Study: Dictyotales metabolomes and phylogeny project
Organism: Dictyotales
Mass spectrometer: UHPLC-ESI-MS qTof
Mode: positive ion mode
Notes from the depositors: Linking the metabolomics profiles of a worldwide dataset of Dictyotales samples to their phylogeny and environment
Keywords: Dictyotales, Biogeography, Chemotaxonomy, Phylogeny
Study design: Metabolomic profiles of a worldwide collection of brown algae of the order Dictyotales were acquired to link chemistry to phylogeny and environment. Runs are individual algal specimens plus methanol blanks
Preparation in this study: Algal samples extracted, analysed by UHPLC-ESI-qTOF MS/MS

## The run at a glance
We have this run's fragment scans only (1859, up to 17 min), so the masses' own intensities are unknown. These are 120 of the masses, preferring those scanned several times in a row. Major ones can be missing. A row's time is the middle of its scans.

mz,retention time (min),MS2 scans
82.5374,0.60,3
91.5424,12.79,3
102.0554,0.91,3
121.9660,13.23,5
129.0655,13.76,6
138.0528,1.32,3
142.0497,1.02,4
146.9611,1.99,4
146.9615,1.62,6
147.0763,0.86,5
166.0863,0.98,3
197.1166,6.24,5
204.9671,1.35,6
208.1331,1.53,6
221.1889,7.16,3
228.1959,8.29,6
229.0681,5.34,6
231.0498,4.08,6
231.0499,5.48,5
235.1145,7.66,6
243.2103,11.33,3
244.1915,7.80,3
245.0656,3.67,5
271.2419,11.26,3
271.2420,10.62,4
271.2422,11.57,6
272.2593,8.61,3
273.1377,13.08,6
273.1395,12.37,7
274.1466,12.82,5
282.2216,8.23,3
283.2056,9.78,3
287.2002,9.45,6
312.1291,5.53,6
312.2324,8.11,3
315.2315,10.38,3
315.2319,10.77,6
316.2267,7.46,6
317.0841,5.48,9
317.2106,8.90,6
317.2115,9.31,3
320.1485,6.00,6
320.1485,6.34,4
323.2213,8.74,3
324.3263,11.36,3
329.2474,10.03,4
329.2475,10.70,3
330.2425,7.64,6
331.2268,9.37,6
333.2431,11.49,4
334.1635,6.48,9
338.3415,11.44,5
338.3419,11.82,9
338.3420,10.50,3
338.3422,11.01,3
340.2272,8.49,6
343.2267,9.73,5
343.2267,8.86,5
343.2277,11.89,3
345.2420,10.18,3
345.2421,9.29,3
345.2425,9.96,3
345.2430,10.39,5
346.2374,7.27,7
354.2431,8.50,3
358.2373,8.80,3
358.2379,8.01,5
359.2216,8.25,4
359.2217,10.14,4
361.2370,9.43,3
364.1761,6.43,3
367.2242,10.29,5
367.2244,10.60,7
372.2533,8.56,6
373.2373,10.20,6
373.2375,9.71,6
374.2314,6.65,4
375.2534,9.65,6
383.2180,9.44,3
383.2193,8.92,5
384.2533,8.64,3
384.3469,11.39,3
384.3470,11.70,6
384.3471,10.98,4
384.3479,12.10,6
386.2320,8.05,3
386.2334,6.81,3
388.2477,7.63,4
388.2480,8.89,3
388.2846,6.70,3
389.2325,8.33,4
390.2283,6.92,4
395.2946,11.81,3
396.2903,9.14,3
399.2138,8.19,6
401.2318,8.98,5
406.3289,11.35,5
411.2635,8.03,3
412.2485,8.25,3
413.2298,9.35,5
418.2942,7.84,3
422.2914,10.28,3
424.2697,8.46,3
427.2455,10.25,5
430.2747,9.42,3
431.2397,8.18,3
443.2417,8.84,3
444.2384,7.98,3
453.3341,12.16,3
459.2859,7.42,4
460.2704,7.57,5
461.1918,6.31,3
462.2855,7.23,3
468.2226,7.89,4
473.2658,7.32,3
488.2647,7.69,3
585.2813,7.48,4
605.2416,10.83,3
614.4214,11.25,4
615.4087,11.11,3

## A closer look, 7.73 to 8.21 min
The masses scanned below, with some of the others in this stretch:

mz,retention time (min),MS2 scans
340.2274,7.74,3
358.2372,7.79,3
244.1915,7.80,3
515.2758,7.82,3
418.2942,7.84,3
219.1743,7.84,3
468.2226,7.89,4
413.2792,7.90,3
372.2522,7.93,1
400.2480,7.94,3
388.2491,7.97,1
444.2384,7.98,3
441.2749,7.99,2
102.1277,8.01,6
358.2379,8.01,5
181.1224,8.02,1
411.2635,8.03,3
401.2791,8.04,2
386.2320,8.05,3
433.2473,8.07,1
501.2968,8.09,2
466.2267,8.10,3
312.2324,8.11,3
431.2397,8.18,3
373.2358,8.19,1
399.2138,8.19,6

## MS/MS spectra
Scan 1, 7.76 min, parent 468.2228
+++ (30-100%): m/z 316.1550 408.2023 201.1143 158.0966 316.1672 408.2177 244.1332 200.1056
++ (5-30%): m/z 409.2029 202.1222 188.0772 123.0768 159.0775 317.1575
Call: Neutral losses: C2H4O2 to 408.2023. By mass alone: 158.0966 C11H12N+.

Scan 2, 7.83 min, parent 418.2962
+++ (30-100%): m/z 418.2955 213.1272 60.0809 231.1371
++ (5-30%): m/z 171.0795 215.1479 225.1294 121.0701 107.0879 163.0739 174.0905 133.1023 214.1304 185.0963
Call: Best ion formula, uncertain: C25H40NO4+. A better scan would help confirm this.

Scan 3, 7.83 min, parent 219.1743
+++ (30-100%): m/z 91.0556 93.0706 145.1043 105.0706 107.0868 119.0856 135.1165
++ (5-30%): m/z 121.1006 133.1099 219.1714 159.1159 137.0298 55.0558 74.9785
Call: The ion is C15H23O+.

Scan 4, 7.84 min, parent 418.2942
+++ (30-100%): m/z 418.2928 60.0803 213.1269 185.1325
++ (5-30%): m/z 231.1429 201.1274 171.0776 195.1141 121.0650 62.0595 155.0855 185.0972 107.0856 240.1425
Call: Best ion formula, uncertain: C25H40NO4+.

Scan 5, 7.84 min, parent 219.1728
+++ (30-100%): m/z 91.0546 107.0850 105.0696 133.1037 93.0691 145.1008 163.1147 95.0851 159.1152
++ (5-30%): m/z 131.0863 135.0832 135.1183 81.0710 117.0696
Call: The ion is C15H23O+. Some main peaks are unassigned, so the spectrum may be mixed.

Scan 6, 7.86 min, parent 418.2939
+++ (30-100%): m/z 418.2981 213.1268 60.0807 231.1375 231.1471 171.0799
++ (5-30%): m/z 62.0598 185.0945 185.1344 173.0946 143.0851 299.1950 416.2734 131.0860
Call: By mass alone: 143.0851 C11H11+, 131.0860 C10H11+, 62.0598 C2H8NO+, 60.0807 C3H10N+.

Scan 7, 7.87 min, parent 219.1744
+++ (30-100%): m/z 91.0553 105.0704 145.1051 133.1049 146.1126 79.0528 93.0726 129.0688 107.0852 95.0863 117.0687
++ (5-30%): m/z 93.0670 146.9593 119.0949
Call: The ion is C15H23O+. Some main peaks are unassigned, so the spectrum may be mixed.

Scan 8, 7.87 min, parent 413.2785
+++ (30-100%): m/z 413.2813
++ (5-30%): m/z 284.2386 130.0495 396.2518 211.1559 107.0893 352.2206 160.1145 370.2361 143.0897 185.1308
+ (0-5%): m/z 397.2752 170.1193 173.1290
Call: Best ion formula, uncertain: C25H37N2O3+.

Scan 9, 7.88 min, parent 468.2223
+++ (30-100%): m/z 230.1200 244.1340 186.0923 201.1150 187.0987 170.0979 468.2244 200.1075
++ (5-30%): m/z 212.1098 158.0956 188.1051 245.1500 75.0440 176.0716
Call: By mass alone: 158.0956 C11H12N+, 75.0440 C3H7O2+.

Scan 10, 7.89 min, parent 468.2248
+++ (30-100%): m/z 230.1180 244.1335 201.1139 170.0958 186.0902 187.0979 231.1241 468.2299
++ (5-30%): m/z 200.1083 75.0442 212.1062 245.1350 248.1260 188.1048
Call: By mass alone: 170.0958 C12H12N+, 75.0442 C3H7O2+.

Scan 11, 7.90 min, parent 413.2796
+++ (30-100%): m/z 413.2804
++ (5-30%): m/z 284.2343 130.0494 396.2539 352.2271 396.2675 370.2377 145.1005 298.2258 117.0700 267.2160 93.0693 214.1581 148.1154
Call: Best ion formula, uncertain: C25H37N2O3+.
Peaks: 413.2804 = precursor | 396.2539 = C25H34NO3+ | 370.2377 = C23H32NO3+ | 352.2271 = C23H30NO2+ | 214.1581 = C15H20N+ | 145.1005 = C11H13+ | 130.0494 = C5H8NO3+ | 117.0700 = C9H9+ | 93.0693 = C7H9+

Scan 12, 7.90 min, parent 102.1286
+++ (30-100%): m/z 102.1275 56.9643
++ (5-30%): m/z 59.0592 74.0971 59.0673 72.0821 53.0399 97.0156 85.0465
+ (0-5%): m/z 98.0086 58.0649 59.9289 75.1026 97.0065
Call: Neutral losses: C2H4 to 74.0971. By mass alone: 74.0971 C4H12N+, 58.0649 C3H8N+.

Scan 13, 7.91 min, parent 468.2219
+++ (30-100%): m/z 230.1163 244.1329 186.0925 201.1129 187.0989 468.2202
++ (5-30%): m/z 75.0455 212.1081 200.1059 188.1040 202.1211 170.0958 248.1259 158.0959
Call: By mass alone: 170.0958 C12H12N+, 158.0959 C11H12N+.

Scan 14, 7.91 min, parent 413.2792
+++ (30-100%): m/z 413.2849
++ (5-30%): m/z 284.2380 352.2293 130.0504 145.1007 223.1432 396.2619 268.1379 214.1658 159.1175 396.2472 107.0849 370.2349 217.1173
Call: Neutral losses: C5H7NO3 to 284.2380. By mass alone: 159.1175 C12H15+, 145.1007 C11H13+, 130.0504 C5H8NO3+, 107.0849 C8H11+.

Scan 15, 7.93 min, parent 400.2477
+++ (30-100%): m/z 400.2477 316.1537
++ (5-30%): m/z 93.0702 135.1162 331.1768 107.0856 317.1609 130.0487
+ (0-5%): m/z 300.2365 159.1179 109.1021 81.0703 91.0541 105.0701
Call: By mass alone: 135.1162 C10H15+, 109.1021 C8H13+, 107.0856 C8H11+, 105.0701 C8H9+, 93.0702 C7H9+, 91.0541 C7H7+, 81.0703 C6H9+.

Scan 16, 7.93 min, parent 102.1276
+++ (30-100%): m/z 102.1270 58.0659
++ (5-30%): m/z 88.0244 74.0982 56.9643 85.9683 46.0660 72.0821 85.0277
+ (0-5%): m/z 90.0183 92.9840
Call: Ion C6H16N+, likely [M+H]+ of C6H15N; structure open.
Ranked candidates for C6H15N [M+H]+: Triethylamine, CCN(CC)CC: 51% | not listed: 49%
Peaks: 102.1270 = precursor | 58.0659 = C3H8N+ | 46.0660 = C2H8N+

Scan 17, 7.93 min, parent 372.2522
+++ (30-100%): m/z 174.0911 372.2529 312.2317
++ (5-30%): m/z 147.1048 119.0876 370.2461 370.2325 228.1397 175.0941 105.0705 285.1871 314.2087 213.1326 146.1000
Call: Best ion formula, uncertain: C23H34NO3+.
Ranked candidates for C23H33NO3 [M+H]+: CC(=O)OC1CCC2(C)C(=CCC3C2CCC2(C)C(C(C)=NO)=CCC32)C1: 20% | CC(=O)OC1CCC2(C)C(=CCC3C2CCC2(C)C3CC3ON=C(C)C32)C1: 6% | CC(=O)OC1CC2(C)C(CCC3C4CCC(=CC#N)C4(C)CCC32)CC1O: 5% | not listed: 69%
Peaks: 312.2317 = C21H30NO+ | 174.0911 = C11H12NO+ | 147.1048 = C10H13N+• | 105.0705 = C8H9+

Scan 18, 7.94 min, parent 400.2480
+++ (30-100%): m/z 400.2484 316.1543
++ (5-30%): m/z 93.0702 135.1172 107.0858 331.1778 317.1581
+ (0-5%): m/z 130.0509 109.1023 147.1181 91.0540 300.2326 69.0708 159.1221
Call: Candidate ion formulas, none certain: C24H34NO4+ 0.73. The first would be C24H33NO4 as [M+H]+. Assuming C24H34NO4+: fragments: 316.1543 C18H22NO4+, 300.2326 C20H30NO+, 135.1172 C10H15+, 107.0858 C8H11+, 93.0702 C7H9+, 91.0540 C7H7+, 69.0708 C5H9+.

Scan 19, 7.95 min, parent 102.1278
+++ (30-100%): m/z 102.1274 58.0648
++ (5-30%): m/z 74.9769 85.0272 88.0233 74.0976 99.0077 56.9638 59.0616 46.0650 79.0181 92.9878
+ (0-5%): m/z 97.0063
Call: [M+H]+ of C6H15N; best candidate, uncertain: Triethylamine, CCN(CC)CC.

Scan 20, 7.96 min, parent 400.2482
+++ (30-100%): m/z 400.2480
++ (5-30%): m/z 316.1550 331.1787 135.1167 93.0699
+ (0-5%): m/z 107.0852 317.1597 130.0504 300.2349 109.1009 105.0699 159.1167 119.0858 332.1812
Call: Formula only (level 4): C24H33NO4, [M+H]+.
Peaks: 400.2480 = precursor | 331.1787 = C19H25NO4+• | 316.1550 = C18H22NO4+ | 159.1167 = C12H15+ | 135.1167 = C10H15+ | 130.0504 = C5H8NO3+ | 119.0858 = C9H11+ | 109.1009 = C8H13+ | 107.0852 = C8H11+ | 105.0699 = C8H9+ | 93.0699 = C7H9+

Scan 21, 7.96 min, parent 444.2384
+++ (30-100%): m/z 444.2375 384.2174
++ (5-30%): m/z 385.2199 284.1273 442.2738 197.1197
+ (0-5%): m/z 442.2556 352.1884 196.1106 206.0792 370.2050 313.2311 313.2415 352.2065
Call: Best ion formula, uncertain: C25H34NO6+.
Peaks: 444.2375 = precursor | 384.2174 = C23H30NO4+ | 284.1273 = C17H18NO3+

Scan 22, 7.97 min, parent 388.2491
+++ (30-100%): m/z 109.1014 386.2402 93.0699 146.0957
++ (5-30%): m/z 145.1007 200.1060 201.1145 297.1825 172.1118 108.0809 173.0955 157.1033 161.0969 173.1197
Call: Best ion formula, uncertain: C23H34NO4+. A better scan would help confirm this.
Peaks: 201.1145 = C13H15NO+• | 200.1060 = C13H14NO+ | 173.1197 = C12H15N+• | 173.0955 = C12H13O+ | 172.1118 = C12H14N+ | 161.0969 = C11H13O+ | 145.1007 = C11H13+ | 109.1014 = C8H13+ | 93.0699 = C7H9+

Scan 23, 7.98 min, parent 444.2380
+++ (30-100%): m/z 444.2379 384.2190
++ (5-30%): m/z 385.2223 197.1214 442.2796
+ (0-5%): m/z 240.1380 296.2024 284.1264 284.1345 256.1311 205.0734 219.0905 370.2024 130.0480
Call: Best ion formula, uncertain: C25H34NO6+.
Peaks: 444.2379 = precursor | 384.2190 = C23H30NO4+ | 370.2024 = C22H28NO4+ | 296.2024 = C20H26NO+ | 240.1380 = C16H18NO+

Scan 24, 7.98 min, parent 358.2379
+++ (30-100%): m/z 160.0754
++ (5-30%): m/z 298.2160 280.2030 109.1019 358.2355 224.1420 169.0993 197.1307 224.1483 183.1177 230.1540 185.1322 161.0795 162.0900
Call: Ion C22H32NO3+, likely [M+H]+ of C22H31NO3; structure open.
Peaks: 358.2355 = precursor | 298.2160 = C20H28NO+ | 280.2030 = C17H28O3+• | 230.1540 = C15H20NO+ | 185.1322 = C14H17+ | 183.1177 = C14H15+ | 160.0754 = C10H10NO+ | 109.1019 = C8H13+

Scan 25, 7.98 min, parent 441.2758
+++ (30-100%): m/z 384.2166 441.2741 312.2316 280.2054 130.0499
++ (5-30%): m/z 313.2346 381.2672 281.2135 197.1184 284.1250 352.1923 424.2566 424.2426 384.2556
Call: By mass alone: 130.0499 C5H8NO3+.

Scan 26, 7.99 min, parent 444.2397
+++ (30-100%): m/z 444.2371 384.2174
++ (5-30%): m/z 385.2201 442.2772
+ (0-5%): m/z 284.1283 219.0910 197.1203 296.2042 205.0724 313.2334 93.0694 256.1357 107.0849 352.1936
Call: Best ion formula, uncertain: C25H34NO6+.
Peaks: 444.2371 = precursor | 384.2174 = C23H30NO4+ | 284.1283 = C17H18NO3+ | 107.0849 = C8H11+ | 93.0694 = C7H9+

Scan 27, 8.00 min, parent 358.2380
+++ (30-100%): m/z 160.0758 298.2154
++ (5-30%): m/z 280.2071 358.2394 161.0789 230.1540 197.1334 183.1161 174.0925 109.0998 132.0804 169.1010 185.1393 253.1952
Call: Ion C22H32NO3+, likely [M+H]+ of C22H31NO3; structure open.
Peaks: 358.2394 = precursor | 298.2154 = C20H28NO+ | 280.2071 = C20H26N+ | 253.1952 = C19H25+ | 230.1540 = C15H20NO+ | 197.1334 = C15H17+ | 183.1161 = C14H15+ | 169.1010 = C13H13+ | 160.0758 = C10H10NO+ | 132.0804 = C9H10N+

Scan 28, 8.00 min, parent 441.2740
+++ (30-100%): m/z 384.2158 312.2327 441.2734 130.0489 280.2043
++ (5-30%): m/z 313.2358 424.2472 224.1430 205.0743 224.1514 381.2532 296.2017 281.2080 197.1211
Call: Best ion formula, uncertain: C26H37N2O4+.
Peaks: 441.2734 = precursor | 424.2472 = C26H34NO4+ | 384.2158 = C23H30NO4+ | 381.2532 = C24H33N2O2+ | 312.2327 = C21H30NO+ | 296.2017 = C20H26NO+ | 280.2043 = C20H26N+ | 224.1514 = C12H20N2O2+• | 224.1430 = C16H18N+ | 205.0743 = C11H11NO3+• | 130.0489 = C5H8NO3+

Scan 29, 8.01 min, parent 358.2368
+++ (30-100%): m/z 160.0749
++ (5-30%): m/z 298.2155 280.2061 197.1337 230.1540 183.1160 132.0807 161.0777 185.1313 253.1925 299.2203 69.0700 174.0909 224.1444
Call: Ion C22H32NO3+, likely [M+H]+ of C22H31NO3; structure open.
Peaks: 298.2155 = C20H28NO+ | 280.2061 = C20H26N+ | 230.1540 = C15H20NO+ | 224.1444 = C16H18N+ | 183.1160 = C14H15+ | 174.0909 = C11H12NO+ | 160.0749 = C10H10NO+ | 132.0807 = C9H10N+ | 69.0700 = C5H9+

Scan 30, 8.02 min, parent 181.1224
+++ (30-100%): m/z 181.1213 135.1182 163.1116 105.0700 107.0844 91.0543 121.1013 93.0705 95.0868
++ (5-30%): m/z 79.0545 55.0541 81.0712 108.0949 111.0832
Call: The ion is C11H17O2+.

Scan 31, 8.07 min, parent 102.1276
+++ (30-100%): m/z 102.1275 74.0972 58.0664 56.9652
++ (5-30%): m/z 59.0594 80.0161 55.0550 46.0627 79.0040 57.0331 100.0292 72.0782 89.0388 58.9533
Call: Ion C6H16N+, likely [M+H]+ of C6H15N; structure open.

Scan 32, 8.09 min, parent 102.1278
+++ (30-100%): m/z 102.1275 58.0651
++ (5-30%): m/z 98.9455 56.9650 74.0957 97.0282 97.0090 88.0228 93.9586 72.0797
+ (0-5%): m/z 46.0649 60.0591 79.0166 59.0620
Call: [M+H]+ of C6H15N; best candidate, uncertain: Triethylamine, CCN(CC)CC.

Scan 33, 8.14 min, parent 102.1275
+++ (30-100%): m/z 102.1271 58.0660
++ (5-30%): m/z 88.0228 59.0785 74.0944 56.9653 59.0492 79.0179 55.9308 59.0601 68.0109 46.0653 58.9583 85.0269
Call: The ion is C6H16N+. A better scan would help confirm this.

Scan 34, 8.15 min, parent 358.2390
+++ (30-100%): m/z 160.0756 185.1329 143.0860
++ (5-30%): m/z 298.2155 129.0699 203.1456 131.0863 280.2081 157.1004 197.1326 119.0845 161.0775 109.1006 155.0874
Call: By mass alone: 157.1004 C12H13+, 143.0860 C11H11+, 131.0863 C10H11+, 129.0699 C10H9+, 109.1006 C8H13+. Candidate ion formulas, none certain: C22H32NO3+ 0.16.

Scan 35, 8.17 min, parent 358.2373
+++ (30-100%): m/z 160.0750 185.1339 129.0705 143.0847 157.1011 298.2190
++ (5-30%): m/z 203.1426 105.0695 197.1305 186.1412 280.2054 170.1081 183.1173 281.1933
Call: By mass alone: 157.1011 C12H13+, 143.0847 C11H11+, 129.0705 C10H9+, 105.0695 C8H9+.

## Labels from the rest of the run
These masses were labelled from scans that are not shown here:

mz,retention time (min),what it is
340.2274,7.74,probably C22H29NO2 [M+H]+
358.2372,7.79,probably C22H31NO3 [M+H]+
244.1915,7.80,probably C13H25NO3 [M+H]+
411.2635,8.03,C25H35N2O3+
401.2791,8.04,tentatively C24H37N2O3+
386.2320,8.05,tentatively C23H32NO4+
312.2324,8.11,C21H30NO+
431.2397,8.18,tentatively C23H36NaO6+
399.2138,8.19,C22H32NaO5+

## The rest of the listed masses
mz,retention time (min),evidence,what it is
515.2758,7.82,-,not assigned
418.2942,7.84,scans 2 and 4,tentatively C25H40NO4+
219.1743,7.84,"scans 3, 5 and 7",probably C15H23O+
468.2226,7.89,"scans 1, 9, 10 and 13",not assigned
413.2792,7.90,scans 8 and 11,tentatively C25H37N2O3+
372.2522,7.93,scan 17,tentatively C23H34NO3+
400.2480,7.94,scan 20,probably C24H33NO4 [M+H]+
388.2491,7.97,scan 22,tentatively C23H34NO4+
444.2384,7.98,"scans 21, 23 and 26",tentatively C25H34NO6+
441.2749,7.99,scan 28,tentatively C26H37N2O4+
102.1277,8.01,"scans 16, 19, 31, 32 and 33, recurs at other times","tentatively Triethylamine, C6H15N [M+H]+, usually a lab contaminant (perhaps background, or a peak's tail)"
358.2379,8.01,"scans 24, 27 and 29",probably C22H31NO3 [M+H]+
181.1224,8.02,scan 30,probably C11H17O2+
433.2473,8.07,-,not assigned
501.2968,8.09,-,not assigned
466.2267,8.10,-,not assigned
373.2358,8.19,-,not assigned